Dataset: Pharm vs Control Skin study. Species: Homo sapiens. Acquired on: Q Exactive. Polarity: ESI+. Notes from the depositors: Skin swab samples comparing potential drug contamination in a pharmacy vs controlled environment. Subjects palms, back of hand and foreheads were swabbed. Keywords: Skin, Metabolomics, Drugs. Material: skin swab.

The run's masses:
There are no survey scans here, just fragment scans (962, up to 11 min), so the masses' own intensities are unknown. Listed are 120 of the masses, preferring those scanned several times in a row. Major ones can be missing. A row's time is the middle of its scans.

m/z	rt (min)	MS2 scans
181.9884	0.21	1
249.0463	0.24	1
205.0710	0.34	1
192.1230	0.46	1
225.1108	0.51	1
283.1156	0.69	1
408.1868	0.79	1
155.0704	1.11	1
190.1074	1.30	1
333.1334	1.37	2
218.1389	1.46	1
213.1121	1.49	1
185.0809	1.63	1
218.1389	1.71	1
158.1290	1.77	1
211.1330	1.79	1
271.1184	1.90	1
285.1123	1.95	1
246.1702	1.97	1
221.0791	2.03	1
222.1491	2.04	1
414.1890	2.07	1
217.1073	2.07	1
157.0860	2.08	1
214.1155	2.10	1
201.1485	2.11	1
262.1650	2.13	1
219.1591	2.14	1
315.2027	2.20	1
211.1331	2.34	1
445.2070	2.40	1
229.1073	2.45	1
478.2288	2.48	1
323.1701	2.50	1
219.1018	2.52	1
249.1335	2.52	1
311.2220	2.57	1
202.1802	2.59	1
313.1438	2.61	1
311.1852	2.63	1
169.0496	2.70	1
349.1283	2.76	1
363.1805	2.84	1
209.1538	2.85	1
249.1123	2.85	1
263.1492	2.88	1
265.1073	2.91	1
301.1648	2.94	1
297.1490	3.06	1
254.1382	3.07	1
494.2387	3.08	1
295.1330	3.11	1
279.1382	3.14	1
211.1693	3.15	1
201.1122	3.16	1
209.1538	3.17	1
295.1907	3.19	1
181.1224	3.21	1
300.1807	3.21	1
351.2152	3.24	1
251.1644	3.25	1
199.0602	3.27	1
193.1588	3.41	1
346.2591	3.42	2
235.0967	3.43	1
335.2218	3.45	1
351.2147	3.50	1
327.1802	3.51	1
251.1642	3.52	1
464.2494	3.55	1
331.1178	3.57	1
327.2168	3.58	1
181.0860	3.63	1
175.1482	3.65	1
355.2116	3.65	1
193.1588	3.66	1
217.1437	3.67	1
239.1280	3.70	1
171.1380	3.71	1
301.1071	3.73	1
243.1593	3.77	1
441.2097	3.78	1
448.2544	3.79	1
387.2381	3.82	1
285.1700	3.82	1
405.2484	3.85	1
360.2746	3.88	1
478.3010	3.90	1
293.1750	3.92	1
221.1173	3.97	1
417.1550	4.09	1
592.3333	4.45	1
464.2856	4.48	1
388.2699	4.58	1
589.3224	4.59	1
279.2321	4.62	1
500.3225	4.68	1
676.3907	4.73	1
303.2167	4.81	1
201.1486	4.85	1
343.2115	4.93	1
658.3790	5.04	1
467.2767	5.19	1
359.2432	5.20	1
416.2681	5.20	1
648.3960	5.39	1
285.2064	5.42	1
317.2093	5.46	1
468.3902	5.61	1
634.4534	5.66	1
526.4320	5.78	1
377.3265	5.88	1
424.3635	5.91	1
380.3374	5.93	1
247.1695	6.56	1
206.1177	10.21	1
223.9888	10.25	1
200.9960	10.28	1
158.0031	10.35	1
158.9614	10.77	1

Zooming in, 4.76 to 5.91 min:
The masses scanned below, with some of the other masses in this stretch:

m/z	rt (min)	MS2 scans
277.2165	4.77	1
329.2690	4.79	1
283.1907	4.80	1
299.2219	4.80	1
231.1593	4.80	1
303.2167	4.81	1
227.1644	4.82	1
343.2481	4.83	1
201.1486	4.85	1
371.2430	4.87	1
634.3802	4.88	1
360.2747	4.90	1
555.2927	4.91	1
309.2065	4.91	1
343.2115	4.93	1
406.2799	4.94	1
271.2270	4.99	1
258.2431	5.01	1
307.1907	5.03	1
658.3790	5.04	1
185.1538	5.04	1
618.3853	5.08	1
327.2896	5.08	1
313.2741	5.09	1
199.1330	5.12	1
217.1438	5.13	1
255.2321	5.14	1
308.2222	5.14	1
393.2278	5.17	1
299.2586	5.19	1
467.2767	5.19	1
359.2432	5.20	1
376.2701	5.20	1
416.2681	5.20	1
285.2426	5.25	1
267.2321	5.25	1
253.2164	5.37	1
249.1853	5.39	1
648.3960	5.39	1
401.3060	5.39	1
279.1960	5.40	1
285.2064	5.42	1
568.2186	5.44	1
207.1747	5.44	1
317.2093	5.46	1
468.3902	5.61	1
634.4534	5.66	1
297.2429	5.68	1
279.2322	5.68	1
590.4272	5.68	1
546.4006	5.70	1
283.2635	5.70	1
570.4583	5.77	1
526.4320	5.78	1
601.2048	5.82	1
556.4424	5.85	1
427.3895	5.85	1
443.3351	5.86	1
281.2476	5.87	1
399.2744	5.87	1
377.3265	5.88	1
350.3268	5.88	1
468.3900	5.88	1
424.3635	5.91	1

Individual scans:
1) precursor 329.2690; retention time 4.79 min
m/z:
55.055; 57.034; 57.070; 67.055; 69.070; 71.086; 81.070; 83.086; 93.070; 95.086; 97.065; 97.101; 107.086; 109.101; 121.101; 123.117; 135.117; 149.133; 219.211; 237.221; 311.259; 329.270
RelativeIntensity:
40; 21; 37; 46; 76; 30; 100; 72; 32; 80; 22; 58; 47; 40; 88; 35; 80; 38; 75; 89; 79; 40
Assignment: Likely formula C19H36O4 ([M+H]+, ion C19H37O4+). Estimated probability 0.96. Likely class: Glycerolipids.
Peak assignments:
  m/z 55.055 C4H7+
  m/z 57.034 C3H5O+
  m/z 57.070 C4H9+
  m/z 67.055 C5H7+
  m/z 69.070 C5H9+
  m/z 71.086 C5H11+
  m/z 81.070 C6H9+
  m/z 83.086 C6H11+
  m/z 93.070 C7H9+
  m/z 95.086 C7H11+
  m/z 97.065 C6H9O+
  m/z 97.101 C7H13+
  m/z 107.086 C8H11+
  m/z 109.101 C8H13+
  m/z 121.101 C9H13+
  m/z 123.117 C9H15+
  m/z 135.117 C10H15+
  m/z 149.133 C11H17+
  m/z 219.211 C16H27+
  m/z 237.221 C16H29O+ (C3H8O3 lost)
  m/z 311.259 C19H35O3+ (H2O lost)
  m/z 329.270 precursor

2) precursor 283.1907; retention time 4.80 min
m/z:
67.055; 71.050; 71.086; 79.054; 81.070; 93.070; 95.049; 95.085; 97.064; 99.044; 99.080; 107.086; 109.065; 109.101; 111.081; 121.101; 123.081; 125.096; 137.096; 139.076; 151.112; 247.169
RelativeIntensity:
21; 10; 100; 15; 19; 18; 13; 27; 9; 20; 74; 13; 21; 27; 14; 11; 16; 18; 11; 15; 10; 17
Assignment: The ion is C16H27O4+. Estimated probability 0.99.
Peak assignments:
  m/z 67.055 C5H7+
  m/z 71.050 C4H7O+
  m/z 71.086 C5H11+
  m/z 79.054 C6H7+
  m/z 81.070 C6H9+
  m/z 93.070 C7H9+ (C9H18O4 lost)
  m/z 95.049 C6H7O+ (C10H20O3 lost)
  m/z 95.085 C7H11+ (C9H16O4 lost)
  m/z 97.064 C6H9O+ (C10H18O3 lost)
  m/z 99.044 C5H7O2+ (C11H20O2 lost)
  m/z 99.080 C6H11O+ (C10H16O3 lost)
  m/z 107.086 C8H11+ (C8H16O4 lost)
  m/z 109.065 C7H9O+ (C9H18O3 lost)
  m/z 109.101 C8H13+ (C8H14O4 lost)
  m/z 111.081 C7H11O+ (C9H16O3 lost)
  m/z 121.101 C9H13+ (C7H14O4 lost)
  m/z 137.096 C9H13O+ (C7H14O3 lost)
  m/z 139.076 C8H11O2+ (C8H16O2 lost)
  m/z 151.112 C10H15O+ (C6H12O3 lost)
  m/z 247.169 C16H23O2+ (2 H2O lost)

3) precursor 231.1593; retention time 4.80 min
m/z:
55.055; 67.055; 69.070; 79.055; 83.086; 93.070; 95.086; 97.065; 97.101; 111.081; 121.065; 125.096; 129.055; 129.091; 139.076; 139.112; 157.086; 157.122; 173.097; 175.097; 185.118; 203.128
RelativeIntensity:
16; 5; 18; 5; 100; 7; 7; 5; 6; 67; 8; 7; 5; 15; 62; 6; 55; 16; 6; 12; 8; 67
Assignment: Likely formula C12H22O4 ([M+H]+, ion C12H23O4+). Estimated probability 0.98. Likely class: Fatty Acyls.
Structure candidates for C12H22O4 [M+H]+, most likely first:
  Diethyl suberate, CCOC(=O)CCCCCCC(=O)OCC 44%
  Dodecanedioic acid, O=C(O)CCCCCCCCCCC(=O)O 4%
  something else 52%
Peak assignments:
  m/z 55.055 C4H7+ (C8H16O4 lost)
  m/z 67.055 C5H7+ (C7H16O4 lost)
  m/z 69.070 C5H9+ (C7H14O4 lost)
  m/z 79.055 C6H7+
  m/z 83.086 C6H11+ (C6H12O4 lost)
  m/z 93.070 C7H9+
  m/z 95.086 C7H11+ (C5H12O4 lost)
  m/z 97.065 C6H9O+ (C6H14O3 lost)
  m/z 97.101 C7H13+ (C5H10O4 lost)
  m/z 111.081 C7H11O+ (C5H12O3 lost)
  m/z 121.065 C8H9O+
  m/z 129.055 C6H9O3+ (C6H14O lost)
  m/z 129.091 C7H13O2+ (C5H10O2 lost)
  m/z 139.112 C9H15O+ (C3H8O3 lost)
  m/z 157.086 C8H13O3+ (C4H10O lost)
  m/z 157.122 C9H17O2+ (C3H6O2 lost)
  m/z 175.097 C8H15O4+ (C4H8 lost)
  m/z 185.118 C10H17O3+ (C2H6O lost)
  m/z 203.128 C10H19O4+ (C2H4 lost)

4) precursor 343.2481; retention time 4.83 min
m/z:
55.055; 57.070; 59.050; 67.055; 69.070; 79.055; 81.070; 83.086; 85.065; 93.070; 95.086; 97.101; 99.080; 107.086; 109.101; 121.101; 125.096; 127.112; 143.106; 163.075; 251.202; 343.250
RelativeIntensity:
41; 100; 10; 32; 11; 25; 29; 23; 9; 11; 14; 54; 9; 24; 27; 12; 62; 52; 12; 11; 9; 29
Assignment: The ion is C19H35O5+. Estimated probability 1.00.
Peak assignments:
  m/z 55.055 C4H7+
  m/z 57.070 C4H9+
  m/z 59.050 C3H7O+
  m/z 67.055 C5H7+
  m/z 69.070 C5H9+
  m/z 79.055 C6H7+
  m/z 81.070 C6H9+
  m/z 83.086 C6H11+
  m/z 85.065 C5H9O+
  m/z 93.070 C7H9+
  m/z 95.086 C7H11+
  m/z 97.101 C7H13+
  m/z 99.080 C6H11O+
  m/z 107.086 C8H11+
  m/z 109.101 C8H13+
  m/z 121.101 C9H13+
  m/z 127.112 C8H15O+
  m/z 143.106 C8H15O2+
  m/z 163.075 C10H11O2+
  m/z 251.202 C16H27O2+ (C3H8O3 lost)
  m/z 343.250 precursor

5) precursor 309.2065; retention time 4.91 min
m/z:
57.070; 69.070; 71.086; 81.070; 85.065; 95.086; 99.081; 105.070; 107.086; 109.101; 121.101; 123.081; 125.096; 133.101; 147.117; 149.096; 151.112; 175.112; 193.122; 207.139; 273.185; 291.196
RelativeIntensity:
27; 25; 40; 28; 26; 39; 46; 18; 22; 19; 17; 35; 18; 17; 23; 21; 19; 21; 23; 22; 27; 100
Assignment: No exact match. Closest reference: FA 18:2;O3 ([M+H-2H2O]+ 293.2111), shifted by +15.9949 (+O). Ion formula C18H29O4+. The link is tentative.
Peak assignments:
  m/z 69.070 C5H9+
  m/z 81.070 C6H9+
  m/z 85.065 C5H9O+
  m/z 95.086 C7H11+
  m/z 99.081 C6H11O+
  m/z 105.070 C8H9+
  m/z 107.086 C8H11+
  m/z 109.101 C8H13+
  m/z 121.101 C9H13+ (C9H16O4 lost)
  m/z 133.101 C10H13+ (C8H16O4 lost)
  m/z 147.117 C11H15+ (C7H14O4 lost)
  m/z 149.096 C10H13O+ (C8H16O3 lost)
  m/z 151.112 C10H15O+ (C8H14O3 lost)
  m/z 175.112 C12H15O+ (C6H14O3 lost)
  m/z 273.185 C18H25O2+ (2 H2O lost)
  m/z 291.196 C18H27O3+ (H2O lost)

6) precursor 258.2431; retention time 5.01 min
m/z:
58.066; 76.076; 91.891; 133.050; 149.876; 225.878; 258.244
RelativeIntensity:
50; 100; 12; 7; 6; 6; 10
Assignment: Likely formula C15H31NO2 ([M+H]+, ion C15H32NO2+). Estimated probability 0.87.
Peak assignments:
  m/z 58.066 C3H8N+
  m/z 76.076 C3H10NO+ (C12H22O lost)
  m/z 258.244 precursor

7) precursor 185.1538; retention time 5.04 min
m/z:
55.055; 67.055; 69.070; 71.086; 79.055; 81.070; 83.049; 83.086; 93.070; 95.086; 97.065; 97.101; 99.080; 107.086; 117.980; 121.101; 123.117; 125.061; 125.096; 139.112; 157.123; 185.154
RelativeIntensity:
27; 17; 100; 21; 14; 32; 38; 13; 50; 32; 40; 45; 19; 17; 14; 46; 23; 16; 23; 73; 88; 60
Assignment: The ion is C11H21O2+. Estimated probability 0.99.
Peak assignments:
  m/z 55.055 C4H7+ (C7H14O2 lost)
  m/z 67.055 C5H7+ (C6H14O2 lost)
  m/z 69.070 C5H9+ (C6H12O2 lost)
  m/z 71.086 C5H11+ (C6H10O2 lost)
  m/z 79.055 C6H7+
  m/z 81.070 C6H9+ (C5H12O2 lost)
  m/z 83.049 C5H7O+ (C6H14O lost)
  m/z 83.086 C6H11+ (C5H10O2 lost)
  m/z 93.070 C7H9+
  m/z 95.086 C7H11+ (C4H10O2 lost)
  m/z 97.065 C6H9O+ (C5H12O lost)
  m/z 97.101 C7H13+ (C4H8O2 lost)
  m/z 99.080 C6H11O+ (C5H10O lost)
  m/z 107.086 C8H11+
  m/z 121.101 C9H13+
  m/z 123.117 C9H15+ (C2H6O2 lost)
  m/z 139.112 C9H15O+ (C2H6O lost)
  m/z 157.123 C9H17O2+ (C2H4 lost)
  m/z 185.154 precursor

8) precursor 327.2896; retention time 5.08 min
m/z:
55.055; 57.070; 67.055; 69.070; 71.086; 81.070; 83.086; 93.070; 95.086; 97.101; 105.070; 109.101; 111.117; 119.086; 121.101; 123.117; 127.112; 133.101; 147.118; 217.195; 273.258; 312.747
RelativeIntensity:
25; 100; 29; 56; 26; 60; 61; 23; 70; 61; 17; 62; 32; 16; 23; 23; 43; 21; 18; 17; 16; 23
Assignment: Level 3: related to FA 18:1, with +C2H4O (+44.0262 Da). Ion C20H39O3+, neutral C20H38O3. Treat the relationship as a lead only.
Peak assignments:
  m/z 55.055 C4H7+
  m/z 57.070 C4H9+
  m/z 67.055 C5H7+
  m/z 69.070 C5H9+
  m/z 71.086 C5H11+
  m/z 81.070 C6H9+
  m/z 83.086 C6H11+
  m/z 93.070 C7H9+
  m/z 95.086 C7H11+
  m/z 97.101 C7H13+
  m/z 109.101 C8H13+
  m/z 111.117 C8H15+
  m/z 119.086 C9H11+
  m/z 121.101 C9H13+
  m/z 123.117 C9H15+
  m/z 127.112 C8H15O+
  m/z 133.101 C10H13+

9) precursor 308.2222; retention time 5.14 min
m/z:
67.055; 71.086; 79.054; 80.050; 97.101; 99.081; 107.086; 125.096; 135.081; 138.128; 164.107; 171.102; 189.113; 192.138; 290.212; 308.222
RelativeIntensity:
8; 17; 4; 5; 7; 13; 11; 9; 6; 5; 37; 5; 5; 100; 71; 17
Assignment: Likely formula C18H29NO3 ([M+H]+, ion C18H30NO3+). Estimated probability 0.96.
Structure candidates for C18H29NO3 [M+H]+, most likely first:
  CCCCCc1ccc(C(=O)CCCCCCCC(=O)O)[nH]1 (in silico) 18%
  something else 82%
Peak assignments:
  m/z 67.055 C5H7+
  m/z 71.086 C5H11+
  m/z 79.054 C6H7+
  m/z 80.050 C5H6N+
  m/z 97.101 C7H13+
  m/z 99.081 C6H11O+
  m/z 107.086 C8H11+
  m/z 135.081 C9H11O+ (C9H19NO2 lost)
  m/z 138.128 C9H16N+ (C9H14O3 lost)
  m/z 164.107 C10H14NO+ (C8H16O2 lost)
  m/z 171.102 C9H15O3+ (C9H15N lost)
  m/z 192.138 C12H18NO+ (C6H12O2 lost)
  m/z 290.212 C18H28NO2+ (H2O lost)
  m/z 308.222 precursor

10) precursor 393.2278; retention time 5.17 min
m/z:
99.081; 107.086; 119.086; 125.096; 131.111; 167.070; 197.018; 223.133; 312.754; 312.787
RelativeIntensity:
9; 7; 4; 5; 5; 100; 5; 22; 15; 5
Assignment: The ion is C22H33O6+. Estimated probability 0.98.
Peak assignments:
  m/z 99.081 C6H11O+
  m/z 107.086 C8H11+
  m/z 119.086 C9H11+
  m/z 167.070 C9H11O3+
  m/z 223.133 C13H19O3+ (C9H14O3 lost)

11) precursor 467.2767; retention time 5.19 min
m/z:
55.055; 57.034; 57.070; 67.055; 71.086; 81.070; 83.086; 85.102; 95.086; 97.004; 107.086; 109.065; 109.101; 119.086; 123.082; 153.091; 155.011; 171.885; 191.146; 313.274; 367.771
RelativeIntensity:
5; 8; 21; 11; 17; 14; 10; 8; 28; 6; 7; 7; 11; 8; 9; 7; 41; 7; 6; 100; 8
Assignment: Tentative composition C22H44O8P+. Estimated probability 0.68.
Peak assignments:
  m/z 55.055 C4H7+
  m/z 57.034 C3H5O+
  m/z 57.070 C4H9+
  m/z 67.055 C5H7+
  m/z 71.086 C5H11+
  m/z 81.070 C6H9+
  m/z 83.086 C6H11+
  m/z 85.102 C6H13+
  m/z 95.086 C7H11+
  m/z 107.086 C8H11+
  m/z 109.065 C7H9O+
  m/z 109.101 C8H13+
  m/z 119.086 C9H11+
  m/z 153.091 C9H13O2+
  m/z 155.011 C3H8O5P+
  m/z 313.274 C19H37O3+ (C3H7O5P lost)

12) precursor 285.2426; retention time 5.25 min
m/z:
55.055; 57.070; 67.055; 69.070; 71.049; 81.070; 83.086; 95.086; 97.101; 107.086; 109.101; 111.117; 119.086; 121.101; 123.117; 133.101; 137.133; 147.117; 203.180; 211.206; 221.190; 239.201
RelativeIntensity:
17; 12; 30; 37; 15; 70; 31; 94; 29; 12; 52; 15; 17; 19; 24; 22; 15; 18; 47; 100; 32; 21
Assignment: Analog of FA 18:2;O; mass difference -12.0000, -C. That gives C17H32O3 ([M+H]+). The formula is firmer than the structure.
Peak assignments:
  m/z 55.055 C4H7+
  m/z 57.070 C4H9+
  m/z 67.055 C5H7+
  m/z 69.070 C5H9+
  m/z 71.049 C4H7O+
  m/z 81.070 C6H9+
  m/z 83.086 C6H11+
  m/z 95.086 C7H11+ (C10H22O3 lost)
  m/z 97.101 C7H13+ (C10H20O3 lost)
  m/z 107.086 C8H11+
  m/z 109.101 C8H13+ (C9H20O3 lost)
  m/z 111.117 C8H15+ (C9H18O3 lost)
  m/z 119.086 C9H11+
  m/z 121.101 C9H13+
  m/z 123.117 C9H15+ (C8H18O3 lost)
  m/z 133.101 C10H13+
  m/z 137.133 C10H17+ (C7H16O3 lost)
  m/z 147.117 C11H15+

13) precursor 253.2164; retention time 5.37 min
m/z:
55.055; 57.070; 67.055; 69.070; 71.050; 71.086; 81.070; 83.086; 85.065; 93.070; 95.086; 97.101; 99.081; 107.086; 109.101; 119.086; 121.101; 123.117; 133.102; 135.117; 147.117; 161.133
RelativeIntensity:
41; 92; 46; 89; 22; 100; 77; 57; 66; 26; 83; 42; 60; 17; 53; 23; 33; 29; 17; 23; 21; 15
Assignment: The ion is C16H29O2+. Estimated probability 1.00. Likely class: Fatty Acyls.
Peak assignments:
  m/z 55.055 C4H7+ (C12H22O2 lost)
  m/z 57.070 C4H9+ (C12H20O2 lost)
  m/z 67.055 C5H7+ (C11H22O2 lost)
  m/z 69.070 C5H9+ (C11H20O2 lost)
  m/z 71.050 C4H7O+ (C12H22O lost)
  m/z 71.086 C5H11+ (C11H18O2 lost)
  m/z 81.070 C6H9+ (C10H20O2 lost)
  m/z 83.086 C6H11+ (C10H18O2 lost)
  m/z 85.065 C5H9O+ (C11H20O lost)
  m/z 93.070 C7H9+ (C9H20O2 lost)
  m/z 95.086 C7H11+ (C9H18O2 lost)
  m/z 97.101 C7H13+ (C9H16O2 lost)
  m/z 99.081 C6H11O+ (C10H18O lost)
  m/z 107.086 C8H11+ (C8H18O2 lost)
  m/z 109.101 C8H13+ (C8H16O2 lost)
  m/z 119.086 C9H11+
  m/z 121.101 C9H13+ (C7H16O2 lost)
  m/z 123.117 C9H15+ (C7H14O2 lost)
  m/z 133.102 C10H13+
  m/z 135.117 C10H15+ (C6H14O2 lost)

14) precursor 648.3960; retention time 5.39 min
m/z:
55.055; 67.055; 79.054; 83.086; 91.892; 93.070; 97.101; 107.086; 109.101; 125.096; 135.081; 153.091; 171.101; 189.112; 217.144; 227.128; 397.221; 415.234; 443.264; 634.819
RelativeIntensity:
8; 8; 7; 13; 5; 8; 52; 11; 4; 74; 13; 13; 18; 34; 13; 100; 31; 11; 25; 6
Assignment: Likely formula C32H54O12 ([M+NH4]+, ion C32H58NO12+). Estimated probability 0.90.
Peak assignments:
  m/z 55.055 C4H7+
  m/z 67.055 C5H7+
  m/z 79.054 C6H7+
  m/z 83.086 C6H11+
  m/z 93.070 C7H9+
  m/z 97.101 C7H13+
  m/z 107.086 C8H11+
  m/z 109.101 C8H13+
  m/z 135.081 C9H11O+
  m/z 153.091 C9H13O2+
  m/z 171.101 C9H15O3+
  m/z 189.112 C9H17O4+
  m/z 217.144 C11H21O4+
  m/z 227.128 C12H19O4+
  m/z 397.221 C21H33O7+
  m/z 415.234 C21H35O8+
  m/z 443.264 C23H39O8+

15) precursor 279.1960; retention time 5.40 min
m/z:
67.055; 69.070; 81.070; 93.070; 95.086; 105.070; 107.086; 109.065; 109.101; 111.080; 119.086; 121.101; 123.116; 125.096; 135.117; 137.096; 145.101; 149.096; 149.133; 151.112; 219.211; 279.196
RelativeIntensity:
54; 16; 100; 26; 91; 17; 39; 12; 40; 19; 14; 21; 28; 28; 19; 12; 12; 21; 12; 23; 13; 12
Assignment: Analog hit: FA 17:2;O | [M+H-H2O]+ | delta +13.9793 | +O -H2. That gives C17H27O3+. Probably CH2 oxidized to a carbonyl; the site is not known. The scaffold is a hypothesis.
Peak assignments:
  m/z 67.055 C5H7+
  m/z 69.070 C5H9+
  m/z 81.070 C6H9+ (C11H18O3 lost)
  m/z 93.070 C7H9+ (C10H18O3 lost)
  m/z 95.086 C7H11+ (C10H16O3 lost)
  m/z 105.070 C8H9+ (C9H18O3 lost)
  m/z 107.086 C8H11+ (C9H16O3 lost)
  m/z 109.065 C7H9O+ (C10H18O2 lost)
  m/z 109.101 C8H13+ (C9H14O3 lost)
  m/z 111.080 C7H11O+ (C10H16O2 lost)
  m/z 119.086 C9H11+ (C8H16O3 lost)
  m/z 121.101 C9H13+ (C8H14O3 lost)
  m/z 123.116 C9H15+ (C8H12O3 lost)
  m/z 135.117 C10H15+ (C7H12O3 lost)
  m/z 137.096 C9H13O+ (C8H14O2 lost)
  m/z 145.101 C11H13+ (C6H14O3 lost)
  m/z 149.096 C10H13O+ (C7H14O2 lost)
  m/z 149.133 C11H17+ (C6H10O3 lost)
  m/z 151.112 C10H15O+ (C7H12O2 lost)
  m/z 279.196 precursor

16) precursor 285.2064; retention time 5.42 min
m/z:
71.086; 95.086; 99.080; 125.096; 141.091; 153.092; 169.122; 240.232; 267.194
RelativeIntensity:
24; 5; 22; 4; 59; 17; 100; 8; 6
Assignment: Likely formula C16H28O4 ([M+H]+, ion C16H29O4+). Estimated probability 0.89.
Structure candidates for C16H28O4 [M+H]+, most likely first:
  CCCCCC(=O)CC(=O)CCCCCCCC(=O)O (in silico) 17%
  something else 83%
Peak assignments:
  m/z 71.086 C5H11+
  m/z 95.086 C7H11+ (C9H18O4 lost)
  m/z 99.080 C6H11O+ (C10H18O3 lost)
  m/z 141.091 C8H13O2+ (C8H16O2 lost)
  m/z 153.092 C9H13O2+ (C7H16O2 lost)
  m/z 169.122 C10H17O2+ (C6H12O2 lost)

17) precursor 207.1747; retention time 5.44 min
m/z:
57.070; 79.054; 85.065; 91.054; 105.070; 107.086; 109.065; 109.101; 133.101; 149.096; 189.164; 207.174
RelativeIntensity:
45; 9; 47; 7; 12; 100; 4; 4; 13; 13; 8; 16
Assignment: The ion is C14H23O+. Estimated probability 1.00.
Peak assignments:
  m/z 57.070 C4H9+ (C10H14O lost)
  m/z 79.054 C6H7+ (C8H16O lost)
  m/z 85.065 C5H9O+ (C9H14 lost)
  m/z 91.054 C7H7+ (C7H16O lost)
  m/z 105.070 C8H9+ (C6H14O lost)
  m/z 107.086 C8H11+ (C6H12O lost)
  m/z 109.065 C7H9O+ (C7H14 lost)
  m/z 109.101 C8H13+ (C6H10O lost)
  m/z 133.101 C10H13+ (C4H10O lost)
  m/z 149.096 C10H13O+ (C4H10 lost)
  m/z 189.164 C14H21+ (H2O lost)
  m/z 207.174 precursor

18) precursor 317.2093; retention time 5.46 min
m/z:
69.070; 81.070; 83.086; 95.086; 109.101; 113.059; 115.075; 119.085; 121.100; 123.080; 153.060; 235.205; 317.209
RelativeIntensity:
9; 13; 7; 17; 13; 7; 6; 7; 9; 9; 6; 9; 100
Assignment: The ion is C18H30NaO3+. This ion alone may not settle the call. Estimated probability 0.96.
Peak assignments:
  m/z 69.070 C5H9+
  m/z 81.070 C6H9+
  m/z 83.086 C6H11+
  m/z 95.086 C7H11+
  m/z 109.101 C8H13+
  m/z 113.059 C6H9O2+
  m/z 115.075 C6H11O2+
  m/z 119.085 C9H11+ (C9H19NaO3 lost)
  m/z 317.209 precursor

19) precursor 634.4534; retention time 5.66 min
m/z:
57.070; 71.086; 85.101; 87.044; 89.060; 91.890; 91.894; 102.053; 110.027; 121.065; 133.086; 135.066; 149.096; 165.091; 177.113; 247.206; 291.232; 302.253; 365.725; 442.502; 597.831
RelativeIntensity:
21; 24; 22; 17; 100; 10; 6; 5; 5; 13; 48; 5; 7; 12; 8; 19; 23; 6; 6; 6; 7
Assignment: C33H60O10, [M+NH4]+: Nonoxynol-9 or an isomer (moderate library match). C(CCCCCCC)Cc1ccc(OCCOCCOCCOCCOCCOCCOCCOCCOCCO)cc1. (Benzenoids / Phenol ethers).
Peak assignments:
  m/z 57.070 C4H9+
  m/z 71.086 C5H11+
  m/z 85.101 C6H13+
  m/z 87.044 C4H7O2+
  m/z 89.060 C4H9O2+
  m/z 121.065 C8H9O+
  m/z 133.086 C6H13O3+
  m/z 149.096 C10H13O+
  m/z 165.091 C10H13O2+
  m/z 177.113 C8H17O4+
  m/z 247.206 C17H27O+
  m/z 291.232 C19H31O2+

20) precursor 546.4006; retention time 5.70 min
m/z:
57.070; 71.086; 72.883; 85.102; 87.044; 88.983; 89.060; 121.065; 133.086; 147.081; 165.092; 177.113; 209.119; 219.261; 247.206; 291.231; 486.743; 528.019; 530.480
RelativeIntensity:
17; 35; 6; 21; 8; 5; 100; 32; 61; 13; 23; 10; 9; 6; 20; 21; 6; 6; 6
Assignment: Likely formula C29H52O8 ([M+NH4]+, ion C29H56NO8+). Estimated probability 0.98. Likely class: Phenol ethers.
Structure candidates for C29H52O8 [M+NH4]+, most likely first:
  CCCCCCCCCc1ccc(OCCOCCOCCOCCOCCOCCOCCO)cc1 49%
  CCCCCCC(C)(C)c1ccc(OCCOCCOCCOCCOCCOCCOCCO)cc1 6%
  CCC(C)CCC(CC)c1ccc(OCCOCCOCCOCCOCCOCCOCCO)cc1 5%
  CC(C)CCCCCCc1ccc(OCCOCCOCCOCCOCCOCCOCCO)cc1 3%
  something else 37%
Peak assignments:
  m/z 57.070 C4H9+
  m/z 71.086 C5H11+
  m/z 85.102 C6H13+
  m/z 87.044 C4H7O2+
  m/z 121.065 C8H9O+
  m/z 147.081 C10H11O+
  m/z 165.092 C10H13O2+
  m/z 247.206 C17H27O+
  m/z 291.231 C19H31O2+

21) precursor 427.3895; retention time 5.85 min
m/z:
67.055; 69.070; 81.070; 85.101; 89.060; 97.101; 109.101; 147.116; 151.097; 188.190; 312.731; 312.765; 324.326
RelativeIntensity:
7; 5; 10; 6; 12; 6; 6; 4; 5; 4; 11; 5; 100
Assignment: [M+H]+ of C25H50N2O3; a weak lead is carboxymethyl-dimethyl-[3-(octadecanoylamino)propyl]azanium, CCCCCCCCCCCCCCCCCC(=O)NCCC[N+](C)(C)CC(=O)[O-] or something close to it. Estimated probability 0.66. Likely class: Carboxylic acids and derivatives.
Peak assignments:
  m/z 67.055 C5H7+
  m/z 69.070 C5H9+
  m/z 81.070 C6H9+
  m/z 85.101 C6H13+
  m/z 97.101 C7H13+
  m/z 109.101 C8H13+
  m/z 324.326 C21H42NO+ (C4H9NO2 lost)

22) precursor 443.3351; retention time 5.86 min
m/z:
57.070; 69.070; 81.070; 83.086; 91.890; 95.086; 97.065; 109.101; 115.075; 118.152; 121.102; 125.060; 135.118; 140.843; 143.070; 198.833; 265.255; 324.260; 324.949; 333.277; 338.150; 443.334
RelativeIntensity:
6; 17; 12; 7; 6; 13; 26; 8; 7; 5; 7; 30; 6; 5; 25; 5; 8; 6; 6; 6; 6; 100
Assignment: Likely formula C23H48O6 ([M+Na]+, ion C23H48NaO6+). Estimated probability 0.90. Likely class: Organooxygen compounds. This ion alone may not settle the call.
Peak assignments:
  m/z 57.070 C4H9+
  m/z 69.070 C5H9+
  m/z 81.070 C6H9+
  m/z 83.086 C6H11+
  m/z 95.086 C7H11+
  m/z 97.065 C6H9O+
  m/z 109.101 C8H13+
  m/z 115.075 C6H11O2+
  m/z 121.102 C9H13+
  m/z 125.060 C7H9O2+
  m/z 143.070 C7H11O3+
  m/z 443.334 precursor

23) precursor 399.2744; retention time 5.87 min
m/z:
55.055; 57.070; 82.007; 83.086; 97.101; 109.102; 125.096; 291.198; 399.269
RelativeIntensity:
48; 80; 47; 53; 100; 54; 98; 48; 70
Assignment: Tentative composition C22H39O6+. Estimated probability 0.68.
Structure candidates for C22H38O6 [M+H]+, most likely first:
  CC(=CCCOC1=C(O)C(=O)OC1C(O)CO)CCCC(C)CCCC(C)C 46%
  something else 54%
Peak assignments:
  m/z 55.055 C4H7+
  m/z 57.070 C4H9+
  m/z 83.086 C6H11+
  m/z 97.101 C7H13+
  m/z 109.102 C8H13+

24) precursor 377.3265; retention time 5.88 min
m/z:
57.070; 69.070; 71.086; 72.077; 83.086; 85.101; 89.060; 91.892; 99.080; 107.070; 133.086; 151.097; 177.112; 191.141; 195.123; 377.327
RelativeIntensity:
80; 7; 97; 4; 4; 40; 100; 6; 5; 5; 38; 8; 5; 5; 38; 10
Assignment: [M+H]+ of C21H44O5; a weak lead is 2-[2-[2-(2-tridecoxyethoxy)ethoxy]ethoxy]ethanol, CCCCCCCCCCCCCOCCOCCOCCOCCO or something close to it. Estimated probability 0.58. Likely class: Organooxygen compounds.
Peak assignments:
  m/z 57.070 C4H9+
  m/z 69.070 C5H9+
  m/z 71.086 C5H11+
  m/z 83.086 C6H11+
  m/z 85.101 C6H13+
  m/z 99.080 C6H11O+
  m/z 107.070 C4H11O3+
  m/z 151.097 C6H15O4+
  m/z 195.123 C8H19O5+ (C13H26 lost)
  m/z 377.327 precursor

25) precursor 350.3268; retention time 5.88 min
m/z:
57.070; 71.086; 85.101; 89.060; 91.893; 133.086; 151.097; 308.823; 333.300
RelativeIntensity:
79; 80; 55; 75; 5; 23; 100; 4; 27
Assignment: [M+NH4]+ of C19H40O4; a weak lead is 2-[2-(2-tridecoxyethoxy)ethoxy]ethanol, CCCCCCCCCCCCCOCCOCCOCCO or something close to it. Estimated probability 0.58. Likely class: Organooxygen compounds.
Peak assignments:
  m/z 57.070 C4H9+
  m/z 71.086 C5H11+
  m/z 85.101 C6H13+
  m/z 151.097 C6H15O4+ (C13H29N lost)
  m/z 333.300 C19H41O4+ (NH3 lost)

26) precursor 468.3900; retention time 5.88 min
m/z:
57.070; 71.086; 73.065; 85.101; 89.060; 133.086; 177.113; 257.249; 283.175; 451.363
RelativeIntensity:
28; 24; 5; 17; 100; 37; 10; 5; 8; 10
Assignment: [M+NH4]+ of C24H50O7; a weak lead is Hexaethylene glycol monododecyl ether, CCCCCCCCCCCCOCCOCCOCCOCCOCCOCCO or something close to it. Estimated probability 0.57. Likely class: Organooxygen compounds.
Peak assignments:
  m/z 57.070 C4H9+
  m/z 71.086 C5H11+
  m/z 73.065 C4H9O+
  m/z 85.101 C6H13+
  m/z 257.249 C16H33O2+
  m/z 283.175 C12H27O7+ (C12H27N lost)
  m/z 451.363 C24H51O7+ (NH3 lost)

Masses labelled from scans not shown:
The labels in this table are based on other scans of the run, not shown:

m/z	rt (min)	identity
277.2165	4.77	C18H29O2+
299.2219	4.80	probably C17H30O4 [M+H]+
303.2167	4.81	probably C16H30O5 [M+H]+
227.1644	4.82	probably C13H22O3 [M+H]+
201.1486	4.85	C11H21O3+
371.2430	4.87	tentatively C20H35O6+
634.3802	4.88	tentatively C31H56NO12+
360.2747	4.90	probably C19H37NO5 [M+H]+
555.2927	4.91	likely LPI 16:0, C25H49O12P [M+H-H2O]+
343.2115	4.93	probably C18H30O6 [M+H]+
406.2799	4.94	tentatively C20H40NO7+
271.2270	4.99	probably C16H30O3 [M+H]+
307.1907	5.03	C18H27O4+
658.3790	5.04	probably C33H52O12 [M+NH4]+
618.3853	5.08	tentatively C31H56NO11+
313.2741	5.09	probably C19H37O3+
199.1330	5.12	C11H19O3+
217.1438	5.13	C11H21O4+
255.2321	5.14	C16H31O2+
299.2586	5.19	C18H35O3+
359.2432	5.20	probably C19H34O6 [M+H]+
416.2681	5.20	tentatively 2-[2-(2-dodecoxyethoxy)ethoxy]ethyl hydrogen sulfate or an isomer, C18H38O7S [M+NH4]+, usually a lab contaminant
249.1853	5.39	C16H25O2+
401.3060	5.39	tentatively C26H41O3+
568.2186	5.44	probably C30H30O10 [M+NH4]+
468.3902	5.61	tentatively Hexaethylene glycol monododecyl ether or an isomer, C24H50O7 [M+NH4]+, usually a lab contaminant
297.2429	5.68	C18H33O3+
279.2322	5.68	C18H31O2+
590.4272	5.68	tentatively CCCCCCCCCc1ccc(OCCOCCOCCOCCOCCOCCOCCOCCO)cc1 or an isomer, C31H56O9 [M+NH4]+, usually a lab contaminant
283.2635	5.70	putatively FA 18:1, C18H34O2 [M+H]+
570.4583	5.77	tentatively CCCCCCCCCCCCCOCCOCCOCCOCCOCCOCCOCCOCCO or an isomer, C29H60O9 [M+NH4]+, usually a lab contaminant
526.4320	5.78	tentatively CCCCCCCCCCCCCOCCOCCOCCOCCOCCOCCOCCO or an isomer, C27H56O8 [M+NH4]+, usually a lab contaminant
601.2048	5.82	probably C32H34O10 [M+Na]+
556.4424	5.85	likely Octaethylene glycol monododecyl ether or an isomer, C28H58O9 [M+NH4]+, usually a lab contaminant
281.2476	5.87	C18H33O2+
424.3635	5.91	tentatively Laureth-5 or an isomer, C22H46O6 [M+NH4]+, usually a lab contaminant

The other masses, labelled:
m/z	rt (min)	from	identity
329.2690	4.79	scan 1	probably C19H36O4 [M+H]+
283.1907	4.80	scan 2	C16H27O4+
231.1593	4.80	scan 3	probably C12H22O4 [M+H]+
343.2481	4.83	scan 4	C19H35O5+
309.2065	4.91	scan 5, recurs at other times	C18H29O4+ (perhaps background, or a peak's tail)
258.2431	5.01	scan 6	probably C15H31NO2 [M+H]+
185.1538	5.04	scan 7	C11H21O2+
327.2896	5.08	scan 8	C20H39O3+
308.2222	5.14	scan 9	probably C18H29NO3 [M+H]+
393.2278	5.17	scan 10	C22H33O6+
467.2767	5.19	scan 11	tentatively C22H44O8P+
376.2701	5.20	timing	probably [M+NH4]+ of the molecule that gives 359.2432 (C19H34O6)
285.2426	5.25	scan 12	probably C17H32O3 [M+H]+
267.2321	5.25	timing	probably [M+H-H2O]+ of the molecule that gives 285.2426 (C17H32O3)
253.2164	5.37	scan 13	C16H29O2+
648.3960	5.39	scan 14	probably C32H54O12 [M+NH4]+
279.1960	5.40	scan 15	C17H27O3+
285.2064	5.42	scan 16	probably C16H28O4 [M+H]+
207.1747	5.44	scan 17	C14H23O+
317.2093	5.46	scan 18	probably C18H30NaO3+
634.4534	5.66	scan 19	tentatively Nonoxynol-9 or an isomer, C33H60O10 [M+NH4]+, usually a lab contaminant
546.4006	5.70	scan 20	probably C29H52O8 [M+NH4]+
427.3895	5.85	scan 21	tentatively carboxymethyl-dimethyl-[3-(octadecanoylamino)propyl]azanium or an isomer, C25H50N2O3 [M+H]+, usually a lab contaminant
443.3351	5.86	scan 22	probably C23H48O6 [M+Na]+
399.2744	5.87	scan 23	tentatively C22H39O6+
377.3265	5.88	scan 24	tentatively 2-[2-[2-(2-tridecoxyethoxy)ethoxy]ethoxy]ethanol or an isomer, C21H44O5 [M+H]+, usually a lab contaminant
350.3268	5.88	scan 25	tentatively 2-[2-(2-tridecoxyethoxy)ethoxy]ethanol or an isomer, C19H40O4 [M+NH4]+, usually a lab contaminant
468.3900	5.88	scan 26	tentatively Hexaethylene glycol monododecyl ether or an isomer, C24H50O7 [M+NH4]+, usually a lab contaminant

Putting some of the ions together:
- At 5.20 min, 2 masses probably come from one molecule, C19H34O6: 359.2432 [M+H]+ and 376.2701 [M+NH4]+.
- At 5.25 min, 2 masses probably come from one molecule, C17H32O3: 285.2426 [M+H]+ and 267.2321 [M+H-H2O]+.